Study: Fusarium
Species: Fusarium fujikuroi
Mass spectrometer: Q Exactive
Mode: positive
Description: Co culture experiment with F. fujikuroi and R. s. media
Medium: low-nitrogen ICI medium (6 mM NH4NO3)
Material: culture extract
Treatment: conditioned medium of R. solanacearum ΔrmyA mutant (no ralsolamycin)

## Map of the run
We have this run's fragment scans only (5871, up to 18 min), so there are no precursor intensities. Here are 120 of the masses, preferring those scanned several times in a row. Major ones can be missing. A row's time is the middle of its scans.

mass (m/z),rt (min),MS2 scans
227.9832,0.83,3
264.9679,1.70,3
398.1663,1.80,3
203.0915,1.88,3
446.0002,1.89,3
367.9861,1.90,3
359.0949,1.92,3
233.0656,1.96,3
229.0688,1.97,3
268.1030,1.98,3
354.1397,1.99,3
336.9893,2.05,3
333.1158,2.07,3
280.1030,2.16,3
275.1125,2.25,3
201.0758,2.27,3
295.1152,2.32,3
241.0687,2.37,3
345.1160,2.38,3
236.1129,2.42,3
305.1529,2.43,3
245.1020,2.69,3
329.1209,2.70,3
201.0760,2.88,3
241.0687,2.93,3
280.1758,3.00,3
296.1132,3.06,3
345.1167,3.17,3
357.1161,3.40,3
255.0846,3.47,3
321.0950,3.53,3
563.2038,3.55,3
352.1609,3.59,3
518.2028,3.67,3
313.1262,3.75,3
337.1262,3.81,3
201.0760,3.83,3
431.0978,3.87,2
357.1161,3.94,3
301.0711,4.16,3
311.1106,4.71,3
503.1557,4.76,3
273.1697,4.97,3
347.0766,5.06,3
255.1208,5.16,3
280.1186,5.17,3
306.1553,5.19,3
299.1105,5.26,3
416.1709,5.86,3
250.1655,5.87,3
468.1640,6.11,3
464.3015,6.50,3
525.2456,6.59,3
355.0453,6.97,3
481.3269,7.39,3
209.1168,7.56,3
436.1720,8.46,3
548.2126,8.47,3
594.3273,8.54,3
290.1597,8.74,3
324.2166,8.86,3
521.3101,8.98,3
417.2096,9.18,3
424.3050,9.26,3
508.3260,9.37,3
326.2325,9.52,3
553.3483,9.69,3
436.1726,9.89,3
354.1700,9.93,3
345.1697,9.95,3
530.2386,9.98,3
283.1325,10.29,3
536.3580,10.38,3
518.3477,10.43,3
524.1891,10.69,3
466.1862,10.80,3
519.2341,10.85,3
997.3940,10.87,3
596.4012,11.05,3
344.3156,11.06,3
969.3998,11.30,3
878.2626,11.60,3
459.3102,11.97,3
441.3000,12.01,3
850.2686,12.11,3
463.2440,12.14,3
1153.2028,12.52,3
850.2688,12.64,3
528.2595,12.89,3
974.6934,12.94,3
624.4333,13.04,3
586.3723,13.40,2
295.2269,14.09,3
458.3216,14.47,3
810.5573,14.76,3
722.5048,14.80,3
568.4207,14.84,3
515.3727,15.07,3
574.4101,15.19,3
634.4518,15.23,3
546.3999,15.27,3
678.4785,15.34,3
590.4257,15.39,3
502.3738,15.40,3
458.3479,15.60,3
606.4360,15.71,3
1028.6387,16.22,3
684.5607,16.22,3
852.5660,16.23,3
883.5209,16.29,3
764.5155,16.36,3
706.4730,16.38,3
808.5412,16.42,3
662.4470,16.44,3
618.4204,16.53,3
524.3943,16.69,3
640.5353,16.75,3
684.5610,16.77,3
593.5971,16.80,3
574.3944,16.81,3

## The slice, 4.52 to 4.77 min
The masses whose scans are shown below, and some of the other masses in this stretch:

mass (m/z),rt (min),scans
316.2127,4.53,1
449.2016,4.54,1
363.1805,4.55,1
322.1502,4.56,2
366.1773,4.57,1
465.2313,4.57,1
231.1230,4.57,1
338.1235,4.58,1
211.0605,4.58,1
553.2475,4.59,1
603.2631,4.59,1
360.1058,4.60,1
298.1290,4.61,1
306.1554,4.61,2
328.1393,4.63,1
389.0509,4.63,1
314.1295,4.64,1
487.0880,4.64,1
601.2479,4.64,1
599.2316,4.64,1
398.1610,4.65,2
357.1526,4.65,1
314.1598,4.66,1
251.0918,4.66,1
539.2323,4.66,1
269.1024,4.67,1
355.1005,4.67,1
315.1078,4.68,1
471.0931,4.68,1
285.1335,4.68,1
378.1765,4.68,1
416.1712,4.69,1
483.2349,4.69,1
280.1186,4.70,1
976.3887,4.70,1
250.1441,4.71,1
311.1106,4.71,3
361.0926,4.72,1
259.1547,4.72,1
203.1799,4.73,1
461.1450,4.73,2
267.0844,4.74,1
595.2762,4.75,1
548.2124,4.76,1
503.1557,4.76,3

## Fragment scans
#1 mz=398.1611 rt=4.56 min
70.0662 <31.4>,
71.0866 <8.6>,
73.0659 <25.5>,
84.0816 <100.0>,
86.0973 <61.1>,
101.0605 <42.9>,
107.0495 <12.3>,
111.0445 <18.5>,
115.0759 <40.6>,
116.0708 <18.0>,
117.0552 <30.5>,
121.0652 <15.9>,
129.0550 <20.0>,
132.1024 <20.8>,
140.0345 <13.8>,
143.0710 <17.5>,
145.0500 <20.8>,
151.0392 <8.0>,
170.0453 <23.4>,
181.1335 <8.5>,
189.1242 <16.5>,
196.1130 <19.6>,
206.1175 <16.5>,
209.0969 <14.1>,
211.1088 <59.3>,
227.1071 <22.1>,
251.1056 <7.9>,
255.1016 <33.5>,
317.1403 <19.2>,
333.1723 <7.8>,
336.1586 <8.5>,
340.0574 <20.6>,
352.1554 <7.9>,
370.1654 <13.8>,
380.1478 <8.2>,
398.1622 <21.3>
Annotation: Tentative composition C22H24NO6+. This scan alone may not settle the call.
Peak assignments: m/z 70.0662 C4H8N+ | m/z 71.0866 C5H11+ | m/z 73.0659 C4H9O+ | m/z 84.0816 C5H10N+ | m/z 86.0973 C5H12N+ | m/z 101.0605 C5H9O2+ | m/z 107.0495 C7H7O+ | m/z 111.0445 C6H7O2+ | m/z 115.0759 C6H11O2+ | m/z 116.0708 C5H10NO2+ | m/z 117.0552 C5H9O3+ | m/z 121.0652 C8H9O+ | m/z 129.0550 C6H9O3+ | m/z 132.1024 C6H14NO2+ | m/z 140.0345 C6H6NO3+ | m/z 143.0710 C7H11O3+ | m/z 145.0500 C6H9O4+ | m/z 151.0392 C8H7O3+ | m/z 170.0453 C7H8NO4+ | m/z 196.1130 C14H14N+ | m/z 206.1175 C12H16NO2+ | m/z 209.0969 C15H13O+ | m/z 227.1071 C15H15O2+ | m/z 255.1016 C16H15O3+ | m/z 317.1403 C18H21O5+ loss of C4H3NO | m/z 352.1554 C21H22NO4+ loss of CH2O2 | m/z 370.1654 C21H24NO5+ loss of CO | m/z 398.1622 precursor

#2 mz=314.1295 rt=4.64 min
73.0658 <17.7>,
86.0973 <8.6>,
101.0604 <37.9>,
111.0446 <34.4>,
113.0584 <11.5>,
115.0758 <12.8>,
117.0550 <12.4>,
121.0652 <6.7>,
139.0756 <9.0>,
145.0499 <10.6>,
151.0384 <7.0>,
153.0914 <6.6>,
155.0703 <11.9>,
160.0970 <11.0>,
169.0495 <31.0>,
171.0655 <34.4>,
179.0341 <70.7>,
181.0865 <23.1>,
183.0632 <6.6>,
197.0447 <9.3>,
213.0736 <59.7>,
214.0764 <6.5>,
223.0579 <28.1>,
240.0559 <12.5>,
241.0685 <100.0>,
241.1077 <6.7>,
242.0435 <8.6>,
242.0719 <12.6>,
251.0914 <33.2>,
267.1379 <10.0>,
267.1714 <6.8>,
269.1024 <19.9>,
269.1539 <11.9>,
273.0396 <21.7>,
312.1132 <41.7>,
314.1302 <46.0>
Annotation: Fragments with one fitting formula: 121.0652 C8H9O+, 111.0446 C6H7O2+, 101.0604 C5H9O2+, 86.0973 C5H12N+. No formula scored well. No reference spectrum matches.

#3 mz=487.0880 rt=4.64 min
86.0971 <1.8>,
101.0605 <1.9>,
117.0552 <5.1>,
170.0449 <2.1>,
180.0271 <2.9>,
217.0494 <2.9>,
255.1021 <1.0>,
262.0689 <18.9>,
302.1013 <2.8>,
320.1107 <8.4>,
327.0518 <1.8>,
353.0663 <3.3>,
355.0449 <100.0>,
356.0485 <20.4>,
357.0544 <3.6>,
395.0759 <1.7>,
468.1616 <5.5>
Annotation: Tentative composition C23H19O12+.
Peak assignments: m/z 117.0552 C5H9O3+ | m/z 355.0449 C18H11O8+

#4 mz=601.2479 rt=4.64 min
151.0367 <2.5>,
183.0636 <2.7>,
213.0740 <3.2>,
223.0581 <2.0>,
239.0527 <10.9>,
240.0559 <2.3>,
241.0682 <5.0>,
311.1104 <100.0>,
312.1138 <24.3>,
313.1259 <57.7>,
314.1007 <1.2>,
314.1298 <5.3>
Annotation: Candidate ion formulas, none certain: C26H42NaO14+, score 0.11. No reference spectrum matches.

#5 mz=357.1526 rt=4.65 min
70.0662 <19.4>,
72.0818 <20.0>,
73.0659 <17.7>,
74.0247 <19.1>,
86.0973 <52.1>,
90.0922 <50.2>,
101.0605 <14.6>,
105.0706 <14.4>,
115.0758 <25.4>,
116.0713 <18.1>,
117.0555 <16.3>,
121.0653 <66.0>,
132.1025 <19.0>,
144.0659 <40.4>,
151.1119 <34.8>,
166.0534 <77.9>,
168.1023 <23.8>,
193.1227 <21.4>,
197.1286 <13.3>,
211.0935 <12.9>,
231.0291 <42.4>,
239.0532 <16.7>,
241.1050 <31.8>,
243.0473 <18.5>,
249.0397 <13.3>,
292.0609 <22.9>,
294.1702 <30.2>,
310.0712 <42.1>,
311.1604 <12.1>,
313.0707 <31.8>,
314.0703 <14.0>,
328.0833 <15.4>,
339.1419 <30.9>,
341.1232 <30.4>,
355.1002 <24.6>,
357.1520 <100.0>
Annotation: Fragments with one fitting formula: 144.0659 C6H10NO3+, 132.1025 C6H14NO2+, 121.0653 C8H9O+, 117.0555 C5H9O3+, 116.0713 C5H10NO2+, 115.0758 C6H11O2+, 105.0706 C8H9+, 101.0605 C5H9O2+, 90.0922 C4H12NO+, 86.0973 C5H12N+. Possible markers: 86.0973 (leucine or isoleucine immonium). No formula scored well. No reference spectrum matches.

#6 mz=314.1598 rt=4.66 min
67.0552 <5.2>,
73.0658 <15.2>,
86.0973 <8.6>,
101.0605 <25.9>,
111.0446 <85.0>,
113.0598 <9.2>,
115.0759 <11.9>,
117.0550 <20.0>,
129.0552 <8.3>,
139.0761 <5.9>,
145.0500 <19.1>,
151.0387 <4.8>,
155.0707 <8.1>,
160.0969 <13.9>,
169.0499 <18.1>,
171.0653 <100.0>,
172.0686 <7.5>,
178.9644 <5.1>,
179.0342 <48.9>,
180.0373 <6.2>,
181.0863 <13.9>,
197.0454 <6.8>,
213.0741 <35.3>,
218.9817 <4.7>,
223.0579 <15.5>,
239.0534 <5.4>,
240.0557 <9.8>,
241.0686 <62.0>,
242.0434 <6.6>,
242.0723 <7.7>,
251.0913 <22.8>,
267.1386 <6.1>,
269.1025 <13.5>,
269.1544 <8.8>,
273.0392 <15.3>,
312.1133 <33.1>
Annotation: C15H24NO6+; most likely C15H20O6 as [M+NH4]+. No structure assigned.
Peak assignments: m/z 67.0552 C5H7+ | m/z 73.0658 C4H9O+ | m/z 101.0605 C5H9O2+ | m/z 111.0446 C6H7O2+ | m/z 113.0598 C6H9O2+ | m/z 115.0759 C6H11O2+ | m/z 117.0550 C5H9O3+ | m/z 129.0552 C6H9O3+ | m/z 139.0761 C8H11O2+ | m/z 145.0500 C6H9O4+ | m/z 151.0387 C8H7O3+ | m/z 155.0707 C8H11O3+ | m/z 160.0969 C7H14NO3+ | m/z 169.0499 C8H9O4+ | m/z 171.0653 C8H11O4+ | m/z 181.0863 C10H13O3+ | m/z 197.0454 C9H9O5+ | m/z 251.0913 C13H15O5+ | m/z 269.1025 C13H17O6+ loss of C2H7N

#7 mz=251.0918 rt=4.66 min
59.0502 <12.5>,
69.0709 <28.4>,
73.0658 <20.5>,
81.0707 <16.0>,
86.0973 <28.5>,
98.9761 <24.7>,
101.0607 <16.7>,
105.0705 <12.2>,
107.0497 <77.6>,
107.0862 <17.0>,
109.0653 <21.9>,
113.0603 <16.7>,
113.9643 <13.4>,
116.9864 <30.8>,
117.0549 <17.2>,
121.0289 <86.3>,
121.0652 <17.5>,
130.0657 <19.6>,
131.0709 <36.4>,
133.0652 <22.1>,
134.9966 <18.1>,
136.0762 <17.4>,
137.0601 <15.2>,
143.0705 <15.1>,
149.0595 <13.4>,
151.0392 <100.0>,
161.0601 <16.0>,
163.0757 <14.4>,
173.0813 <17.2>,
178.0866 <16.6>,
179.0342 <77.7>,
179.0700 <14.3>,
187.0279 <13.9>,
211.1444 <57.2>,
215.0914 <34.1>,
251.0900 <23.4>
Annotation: Fragments with one fitting formula: 131.0709 C6H11O3+, 130.0657 C9H8N+, 121.0652 C8H9O+, 117.0549 C5H9O3+, 113.0603 C6H9O2+, 109.0653 C7H9O+, 107.0862 C8H11+, 107.0497 C7H7O+, 105.0705 C8H9+, 101.0607 C5H9O2+, 86.0973 C5H12N+, 81.0707 C6H9+, 73.0658 C4H9O+. Possible markers: 130.0657 (indole methylene), 86.0973 (leucine or isoleucine immonium). No formula scored well. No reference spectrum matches.

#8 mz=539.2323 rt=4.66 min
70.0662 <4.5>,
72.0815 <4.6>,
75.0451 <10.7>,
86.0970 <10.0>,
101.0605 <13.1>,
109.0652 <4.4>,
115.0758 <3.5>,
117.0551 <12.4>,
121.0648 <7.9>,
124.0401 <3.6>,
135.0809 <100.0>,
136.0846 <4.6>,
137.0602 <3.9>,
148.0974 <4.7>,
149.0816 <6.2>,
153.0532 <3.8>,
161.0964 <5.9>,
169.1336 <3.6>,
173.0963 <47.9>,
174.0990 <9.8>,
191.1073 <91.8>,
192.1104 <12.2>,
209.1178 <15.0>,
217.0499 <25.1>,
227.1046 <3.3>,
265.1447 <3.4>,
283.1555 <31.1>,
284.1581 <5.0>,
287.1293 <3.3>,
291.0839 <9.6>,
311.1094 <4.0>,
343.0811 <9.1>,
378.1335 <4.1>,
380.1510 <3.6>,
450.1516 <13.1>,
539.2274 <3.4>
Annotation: Fragments with one fitting formula: 135.0809 C9H11O+, 117.0551 C5H9O3+, 101.0605 C5H9O2+, 86.0970 C5H12N+, 75.0451 C3H7O2+. No formula scored well. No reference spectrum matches.

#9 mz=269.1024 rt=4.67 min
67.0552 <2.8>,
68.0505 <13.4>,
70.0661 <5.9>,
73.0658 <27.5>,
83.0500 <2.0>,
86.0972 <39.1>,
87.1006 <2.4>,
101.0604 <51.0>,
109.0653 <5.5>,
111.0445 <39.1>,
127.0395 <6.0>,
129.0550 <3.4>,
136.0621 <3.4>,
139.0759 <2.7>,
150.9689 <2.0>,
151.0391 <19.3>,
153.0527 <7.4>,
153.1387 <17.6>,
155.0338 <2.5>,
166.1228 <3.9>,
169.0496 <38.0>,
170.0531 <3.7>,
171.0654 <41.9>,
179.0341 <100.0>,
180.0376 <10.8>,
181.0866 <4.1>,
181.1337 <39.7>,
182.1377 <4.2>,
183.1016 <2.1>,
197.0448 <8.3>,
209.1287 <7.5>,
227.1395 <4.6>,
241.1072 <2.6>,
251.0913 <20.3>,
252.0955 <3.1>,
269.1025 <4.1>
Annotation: Fragments with one fitting formula: 127.0395 C6H7O3+, 111.0445 C6H7O2+, 109.0653 C7H9O+, 101.0604 C5H9O2+, 86.0972 C5H12N+, 73.0658 C4H9O+, 70.0661 C4H8N+, 68.0505 C4H6N+. Possible markers: 86.0972 (leucine or isoleucine immonium). No formula scored well. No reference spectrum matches.

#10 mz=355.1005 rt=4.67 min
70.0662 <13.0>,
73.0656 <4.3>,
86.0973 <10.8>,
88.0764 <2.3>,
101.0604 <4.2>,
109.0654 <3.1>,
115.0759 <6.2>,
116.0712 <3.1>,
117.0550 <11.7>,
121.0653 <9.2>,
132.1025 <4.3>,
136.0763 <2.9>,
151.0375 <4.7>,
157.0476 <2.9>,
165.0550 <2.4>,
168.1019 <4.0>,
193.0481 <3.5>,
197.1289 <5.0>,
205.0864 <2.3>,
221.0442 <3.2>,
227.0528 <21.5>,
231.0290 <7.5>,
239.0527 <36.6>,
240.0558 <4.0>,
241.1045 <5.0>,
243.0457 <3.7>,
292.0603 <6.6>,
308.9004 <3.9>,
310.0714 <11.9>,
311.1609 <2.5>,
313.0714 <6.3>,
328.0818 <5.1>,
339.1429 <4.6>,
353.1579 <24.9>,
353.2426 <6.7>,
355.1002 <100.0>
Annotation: Fragments with one fitting formula: 136.0763 C8H10NO+, 132.1025 C6H14NO2+, 121.0653 C8H9O+, 117.0550 C5H9O3+, 116.0712 C5H10NO2+, 115.0759 C6H11O2+, 109.0654 C7H9O+, 101.0604 C5H9O2+, 88.0764 C4H10NO+, 86.0973 C5H12N+, 73.0656 C4H9O+. Possible markers: 86.0973 (leucine or isoleucine immonium). No formula scored well. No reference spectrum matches.

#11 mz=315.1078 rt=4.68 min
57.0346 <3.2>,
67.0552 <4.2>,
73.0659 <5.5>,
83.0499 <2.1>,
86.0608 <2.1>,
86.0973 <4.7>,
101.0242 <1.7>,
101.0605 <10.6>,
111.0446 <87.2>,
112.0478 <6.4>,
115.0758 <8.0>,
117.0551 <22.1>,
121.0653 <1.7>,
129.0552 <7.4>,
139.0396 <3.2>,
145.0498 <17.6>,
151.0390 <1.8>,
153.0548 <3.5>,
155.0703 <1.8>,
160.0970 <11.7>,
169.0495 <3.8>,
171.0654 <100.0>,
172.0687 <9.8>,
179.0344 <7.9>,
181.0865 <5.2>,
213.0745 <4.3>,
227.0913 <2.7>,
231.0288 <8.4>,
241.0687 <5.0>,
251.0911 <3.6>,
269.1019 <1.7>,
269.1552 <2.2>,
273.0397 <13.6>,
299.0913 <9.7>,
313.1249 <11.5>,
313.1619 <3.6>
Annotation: Tentative composition C14H19O8+.
Peak assignments: m/z 67.0552 C5H7+ | m/z 73.0659 C4H9O+ | m/z 101.0605 C5H9O2+ | m/z 111.0446 C6H7O2+ | m/z 115.0758 C6H11O2+ | m/z 117.0551 C5H9O3+ | m/z 129.0552 C6H9O3+ | m/z 145.0498 C6H9O4+ | m/z 171.0654 C8H11O4+ | m/z 179.0344 C9H7O4+ | m/z 181.0865 C10H13O3+ | m/z 231.0288 C12H7O5+

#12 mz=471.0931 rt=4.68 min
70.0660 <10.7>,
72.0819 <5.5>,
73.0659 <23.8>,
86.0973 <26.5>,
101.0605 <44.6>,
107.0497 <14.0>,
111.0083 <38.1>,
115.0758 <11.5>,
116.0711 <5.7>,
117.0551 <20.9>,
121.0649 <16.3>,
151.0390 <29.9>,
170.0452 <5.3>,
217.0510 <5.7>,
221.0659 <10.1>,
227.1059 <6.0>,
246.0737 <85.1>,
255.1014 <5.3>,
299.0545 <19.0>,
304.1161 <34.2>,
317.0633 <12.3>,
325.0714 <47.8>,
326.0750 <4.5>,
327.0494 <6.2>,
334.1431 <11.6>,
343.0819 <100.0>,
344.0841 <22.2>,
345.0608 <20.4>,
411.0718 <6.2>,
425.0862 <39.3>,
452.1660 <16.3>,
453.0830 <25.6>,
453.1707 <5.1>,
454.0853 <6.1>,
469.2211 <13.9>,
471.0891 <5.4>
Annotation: Mass differences fit H2O to 453.0830. Fragments with one fitting formula: 117.0551 C5H9O3+, 116.0711 C5H10NO2+, 115.0758 C6H11O2+, 111.0083 C5H3O3+, 107.0497 C7H7O+, 101.0605 C5H9O2+, 86.0973 C5H12N+, 70.0660 C4H8N+. Possible markers: 86.0973 (leucine or isoleucine immonium). No formula scored well. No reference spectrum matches.

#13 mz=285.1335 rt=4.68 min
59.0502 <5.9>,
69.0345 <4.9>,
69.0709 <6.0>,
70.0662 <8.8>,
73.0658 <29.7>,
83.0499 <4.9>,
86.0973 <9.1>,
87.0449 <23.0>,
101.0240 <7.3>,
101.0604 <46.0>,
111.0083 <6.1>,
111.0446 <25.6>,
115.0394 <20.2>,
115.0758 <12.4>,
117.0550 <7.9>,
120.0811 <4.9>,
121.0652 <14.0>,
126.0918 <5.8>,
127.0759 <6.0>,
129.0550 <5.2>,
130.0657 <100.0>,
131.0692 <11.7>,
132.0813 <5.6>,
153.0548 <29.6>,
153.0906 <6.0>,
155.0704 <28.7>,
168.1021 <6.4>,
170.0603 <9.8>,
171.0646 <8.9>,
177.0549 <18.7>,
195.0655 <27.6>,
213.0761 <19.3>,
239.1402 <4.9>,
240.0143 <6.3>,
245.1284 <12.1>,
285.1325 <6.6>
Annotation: Fragments with one fitting formula: 132.0813 C9H10N+, 130.0657 C9H8N+, 129.0550 C6H9O3+, 127.0759 C7H11O2+, 126.0918 C7H12NO+, 121.0652 C8H9O+, 117.0550 C5H9O3+, 115.0758 C6H11O2+, 115.0394 C5H7O3+, 111.0446 C6H7O2+, 111.0083 C5H3O3+, 101.0604 C5H9O2+, 101.0240 C4H5O3+, 87.0449 C4H7O2+, 86.0973 C5H12N+, 73.0658 C4H9O+, 69.0709 C5H9+. Possible markers: 130.0657 (indole methylene). No formula scored well. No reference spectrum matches.

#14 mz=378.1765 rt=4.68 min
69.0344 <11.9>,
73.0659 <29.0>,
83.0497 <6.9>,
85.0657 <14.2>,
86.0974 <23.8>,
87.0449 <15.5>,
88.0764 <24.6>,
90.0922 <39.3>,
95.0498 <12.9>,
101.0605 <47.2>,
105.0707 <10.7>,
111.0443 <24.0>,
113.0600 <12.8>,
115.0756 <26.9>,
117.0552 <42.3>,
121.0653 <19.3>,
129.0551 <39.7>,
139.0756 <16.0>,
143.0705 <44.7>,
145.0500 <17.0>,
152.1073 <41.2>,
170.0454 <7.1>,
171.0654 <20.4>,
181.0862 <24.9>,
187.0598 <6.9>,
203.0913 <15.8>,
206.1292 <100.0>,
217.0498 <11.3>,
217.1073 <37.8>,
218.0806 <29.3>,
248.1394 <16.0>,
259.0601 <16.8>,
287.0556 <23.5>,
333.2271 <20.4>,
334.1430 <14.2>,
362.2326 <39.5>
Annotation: Fragments with one fitting formula: 129.0551 C6H9O3+, 121.0653 C8H9O+, 117.0552 C5H9O3+, 113.0600 C6H9O2+, 111.0443 C6H7O2+, 105.0707 C8H9+, 101.0605 C5H9O2+, 95.0498 C6H7O+, 90.0922 C4H12NO+, 88.0764 C4H10NO+, 87.0449 C4H7O2+, 86.0974 C5H12N+, 85.0657 C5H9O+, 83.0497 C5H7O+, 69.0344 C4H5O+. Possible markers: 86.0974 (leucine or isoleucine immonium). No formula scored well. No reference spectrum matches.

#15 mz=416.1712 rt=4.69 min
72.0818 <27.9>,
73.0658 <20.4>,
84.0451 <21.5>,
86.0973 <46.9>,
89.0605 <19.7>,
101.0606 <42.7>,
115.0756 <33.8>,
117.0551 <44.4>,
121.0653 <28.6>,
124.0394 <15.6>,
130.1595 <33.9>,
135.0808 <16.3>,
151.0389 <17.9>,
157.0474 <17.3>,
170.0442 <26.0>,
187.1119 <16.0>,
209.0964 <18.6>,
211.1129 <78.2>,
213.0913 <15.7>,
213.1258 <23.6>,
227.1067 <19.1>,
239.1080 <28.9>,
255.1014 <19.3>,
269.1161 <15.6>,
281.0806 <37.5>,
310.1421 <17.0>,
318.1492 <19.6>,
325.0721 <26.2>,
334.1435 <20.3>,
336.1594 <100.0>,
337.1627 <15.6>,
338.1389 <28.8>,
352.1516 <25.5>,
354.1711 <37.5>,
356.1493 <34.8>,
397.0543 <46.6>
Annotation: Reads as calcium adduct ion (CaC16H30N3O7+).

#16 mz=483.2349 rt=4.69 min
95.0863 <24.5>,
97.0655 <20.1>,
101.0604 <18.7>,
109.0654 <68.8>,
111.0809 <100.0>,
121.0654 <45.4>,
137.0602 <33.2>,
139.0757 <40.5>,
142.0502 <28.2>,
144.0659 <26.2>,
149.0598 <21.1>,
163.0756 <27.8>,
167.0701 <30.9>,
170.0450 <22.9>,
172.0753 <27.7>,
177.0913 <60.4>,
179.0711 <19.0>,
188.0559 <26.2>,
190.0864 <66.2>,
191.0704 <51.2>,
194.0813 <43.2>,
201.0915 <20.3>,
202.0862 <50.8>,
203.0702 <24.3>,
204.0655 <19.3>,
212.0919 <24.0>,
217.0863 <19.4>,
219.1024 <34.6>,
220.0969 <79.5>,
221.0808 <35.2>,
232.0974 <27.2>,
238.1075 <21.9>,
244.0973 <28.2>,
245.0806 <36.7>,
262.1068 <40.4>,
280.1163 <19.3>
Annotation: Fragments with one fitting formula: 144.0659 C6H10NO3+, 142.0502 C6H8NO3+, 121.0654 C8H9O+, 111.0809 C7H11O+, 109.0654 C7H9O+, 101.0604 C5H9O2+, 97.0655 C6H9O+, 95.0863 C7H11+. No formula scored well. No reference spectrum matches.

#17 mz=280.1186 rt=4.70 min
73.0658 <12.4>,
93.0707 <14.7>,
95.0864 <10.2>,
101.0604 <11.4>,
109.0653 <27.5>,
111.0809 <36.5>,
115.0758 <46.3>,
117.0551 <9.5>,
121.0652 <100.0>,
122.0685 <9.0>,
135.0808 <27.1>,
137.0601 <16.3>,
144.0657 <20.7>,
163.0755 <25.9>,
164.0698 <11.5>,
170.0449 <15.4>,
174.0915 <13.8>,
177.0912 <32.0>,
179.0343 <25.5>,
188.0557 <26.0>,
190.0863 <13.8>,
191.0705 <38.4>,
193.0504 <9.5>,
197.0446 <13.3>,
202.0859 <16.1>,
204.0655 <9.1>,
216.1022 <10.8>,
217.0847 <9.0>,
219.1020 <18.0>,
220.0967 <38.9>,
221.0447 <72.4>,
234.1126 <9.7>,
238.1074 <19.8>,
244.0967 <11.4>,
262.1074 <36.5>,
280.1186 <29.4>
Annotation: Tentative composition C14H18NO5+. This scan alone may not settle the call.
Peak assignments: m/z 73.0658 C4H9O+ | m/z 93.0707 C7H9+ | m/z 95.0864 C7H11+ | m/z 101.0604 C5H9O2+ | m/z 109.0653 C7H9O+ | m/z 111.0809 C7H11O+ | m/z 115.0758 C6H11O2+ | m/z 117.0551 C5H9O3+ | m/z 121.0652 C8H9O+ | m/z 135.0808 C9H11O+ | m/z 137.0601 C8H9O2+ | m/z 144.0657 C6H10NO3+ | m/z 163.0755 C10H11O2+ | m/z 170.0449 C7H8NO4+ | m/z 174.0915 C11H12NO+ | m/z 177.0912 C11H13O2+ | m/z 179.0343 C9H7O4+ | m/z 188.0557 C7H10NO5+ loss of C7H8 | m/z 190.0863 C11H12NO2+ loss of C3H6O3 | m/z 191.0705 C11H11O3+ loss of C3H7NO2 | m/z 193.0504 C10H9O4+ loss of C4H9NO | m/z 197.0446 C9H9O5+ loss of C5H9N | m/z 204.0655 C11H10NO3+ loss of C3H8O2 | m/z 216.1022 C13H14NO2+ loss of CH2O2 + H2O | m/z 219.1020 C13H15O3+ loss of CH3NO2 | m/z 220.0967 C12H14NO3+ loss of C2H4O2 | m/z 221.0447 C11H9O5+ loss of C3H9N | m/z 234.1126 C13H16NO3+ loss of CH2O2 | m/z 238.1074 C12H16NO4+ loss of C2H2O | m/z 244.0967 C14H14NO3+ loss of 2 H2O | m/z 262.1074 C14H16NO4+ loss of H2O | m/z 280.1186 precursor

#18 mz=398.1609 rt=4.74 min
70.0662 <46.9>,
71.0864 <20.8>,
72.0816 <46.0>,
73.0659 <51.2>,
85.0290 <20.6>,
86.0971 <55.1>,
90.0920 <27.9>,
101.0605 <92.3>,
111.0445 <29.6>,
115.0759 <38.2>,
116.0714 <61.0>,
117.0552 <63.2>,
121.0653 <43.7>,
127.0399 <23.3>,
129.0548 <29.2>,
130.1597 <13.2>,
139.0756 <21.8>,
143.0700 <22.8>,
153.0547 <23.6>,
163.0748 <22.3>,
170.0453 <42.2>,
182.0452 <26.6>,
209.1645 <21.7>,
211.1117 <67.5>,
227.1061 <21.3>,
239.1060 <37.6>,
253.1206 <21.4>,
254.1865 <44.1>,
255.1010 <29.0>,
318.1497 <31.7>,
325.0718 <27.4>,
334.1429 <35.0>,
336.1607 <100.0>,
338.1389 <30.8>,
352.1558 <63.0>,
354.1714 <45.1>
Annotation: Tentative composition C22H24NO6+.
Peak assignments: m/z 70.0662 C4H8N+ | m/z 71.0864 C5H11+ | m/z 72.0816 C4H10N+ | m/z 73.0659 C4H9O+ | m/z 85.0290 C4H5O2+ | m/z 86.0971 C5H12N+ | m/z 90.0920 C4H12NO+ | m/z 101.0605 C5H9O2+ | m/z 111.0445 C6H7O2+ | m/z 115.0759 C6H11O2+ | m/z 116.0714 C5H10NO2+ | m/z 117.0552 C5H9O3+ | m/z 121.0653 C8H9O+ | m/z 127.0399 C6H7O3+ | m/z 129.0548 C6H9O3+ | m/z 139.0756 C8H11O2+ | m/z 143.0700 C7H11O3+ | m/z 153.0547 C8H9O3+ | m/z 170.0453 C7H8NO4+ | m/z 182.0452 C8H8NO4+ | m/z 211.1117 C15H15O+ | m/z 318.1497 C21H20NO2+ loss of CH4O4 | m/z 325.0718 C18H13O6+ loss of C4H11N | m/z 334.1429 C18H22O6+• | m/z 336.1607 C21H22NO3+ loss of CH2O3 | m/z 338.1389 C20H20NO4+ loss of C2H4O2 | m/z 352.1558 C21H22NO4+ loss of CH2O2 | m/z 354.1714 C21H24NO4+ loss of CO2

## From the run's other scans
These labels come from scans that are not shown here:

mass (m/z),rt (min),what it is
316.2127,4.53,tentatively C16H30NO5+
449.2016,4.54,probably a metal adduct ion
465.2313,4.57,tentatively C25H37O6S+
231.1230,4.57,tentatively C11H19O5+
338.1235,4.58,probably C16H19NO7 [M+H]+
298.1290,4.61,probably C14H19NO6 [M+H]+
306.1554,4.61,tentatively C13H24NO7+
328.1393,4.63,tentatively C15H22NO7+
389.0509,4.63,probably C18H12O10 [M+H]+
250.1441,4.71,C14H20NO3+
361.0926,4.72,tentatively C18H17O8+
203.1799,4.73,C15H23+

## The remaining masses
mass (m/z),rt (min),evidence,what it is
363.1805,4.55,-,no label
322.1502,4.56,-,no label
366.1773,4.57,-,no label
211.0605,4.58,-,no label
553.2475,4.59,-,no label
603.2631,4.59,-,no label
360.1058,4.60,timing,probably [M+Na]+ of the molecule that gives 338.1235 (C16H19NO7)
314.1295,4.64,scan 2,no label
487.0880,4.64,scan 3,tentatively C23H19O12+
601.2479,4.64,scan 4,no label
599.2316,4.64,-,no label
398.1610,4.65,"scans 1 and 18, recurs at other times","tentatively C22H24NO6+ (perhaps background, or a peak's tail)"
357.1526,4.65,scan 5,no label
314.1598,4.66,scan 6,probably C15H20O6 [M+NH4]+
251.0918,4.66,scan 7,no label
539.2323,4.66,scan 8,no label
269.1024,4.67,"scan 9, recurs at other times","no label (perhaps background, or a peak's tail)"
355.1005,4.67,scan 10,no label
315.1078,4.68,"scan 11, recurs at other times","tentatively C14H19O8+ (perhaps background, or a peak's tail)"
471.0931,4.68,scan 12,no label
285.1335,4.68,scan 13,no label
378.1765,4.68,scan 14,no label
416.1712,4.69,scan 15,probably a calcium adduct ion
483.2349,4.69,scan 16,no label
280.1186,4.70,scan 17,tentatively C14H18NO5+
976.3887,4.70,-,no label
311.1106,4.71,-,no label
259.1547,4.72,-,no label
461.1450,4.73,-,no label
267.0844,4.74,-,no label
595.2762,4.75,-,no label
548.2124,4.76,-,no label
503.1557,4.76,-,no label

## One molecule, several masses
- At 4.58 min, 2 masses probably come from one molecule, C16H19NO7: 338.1235 [M+H]+ and 360.1058 [M+Na]+.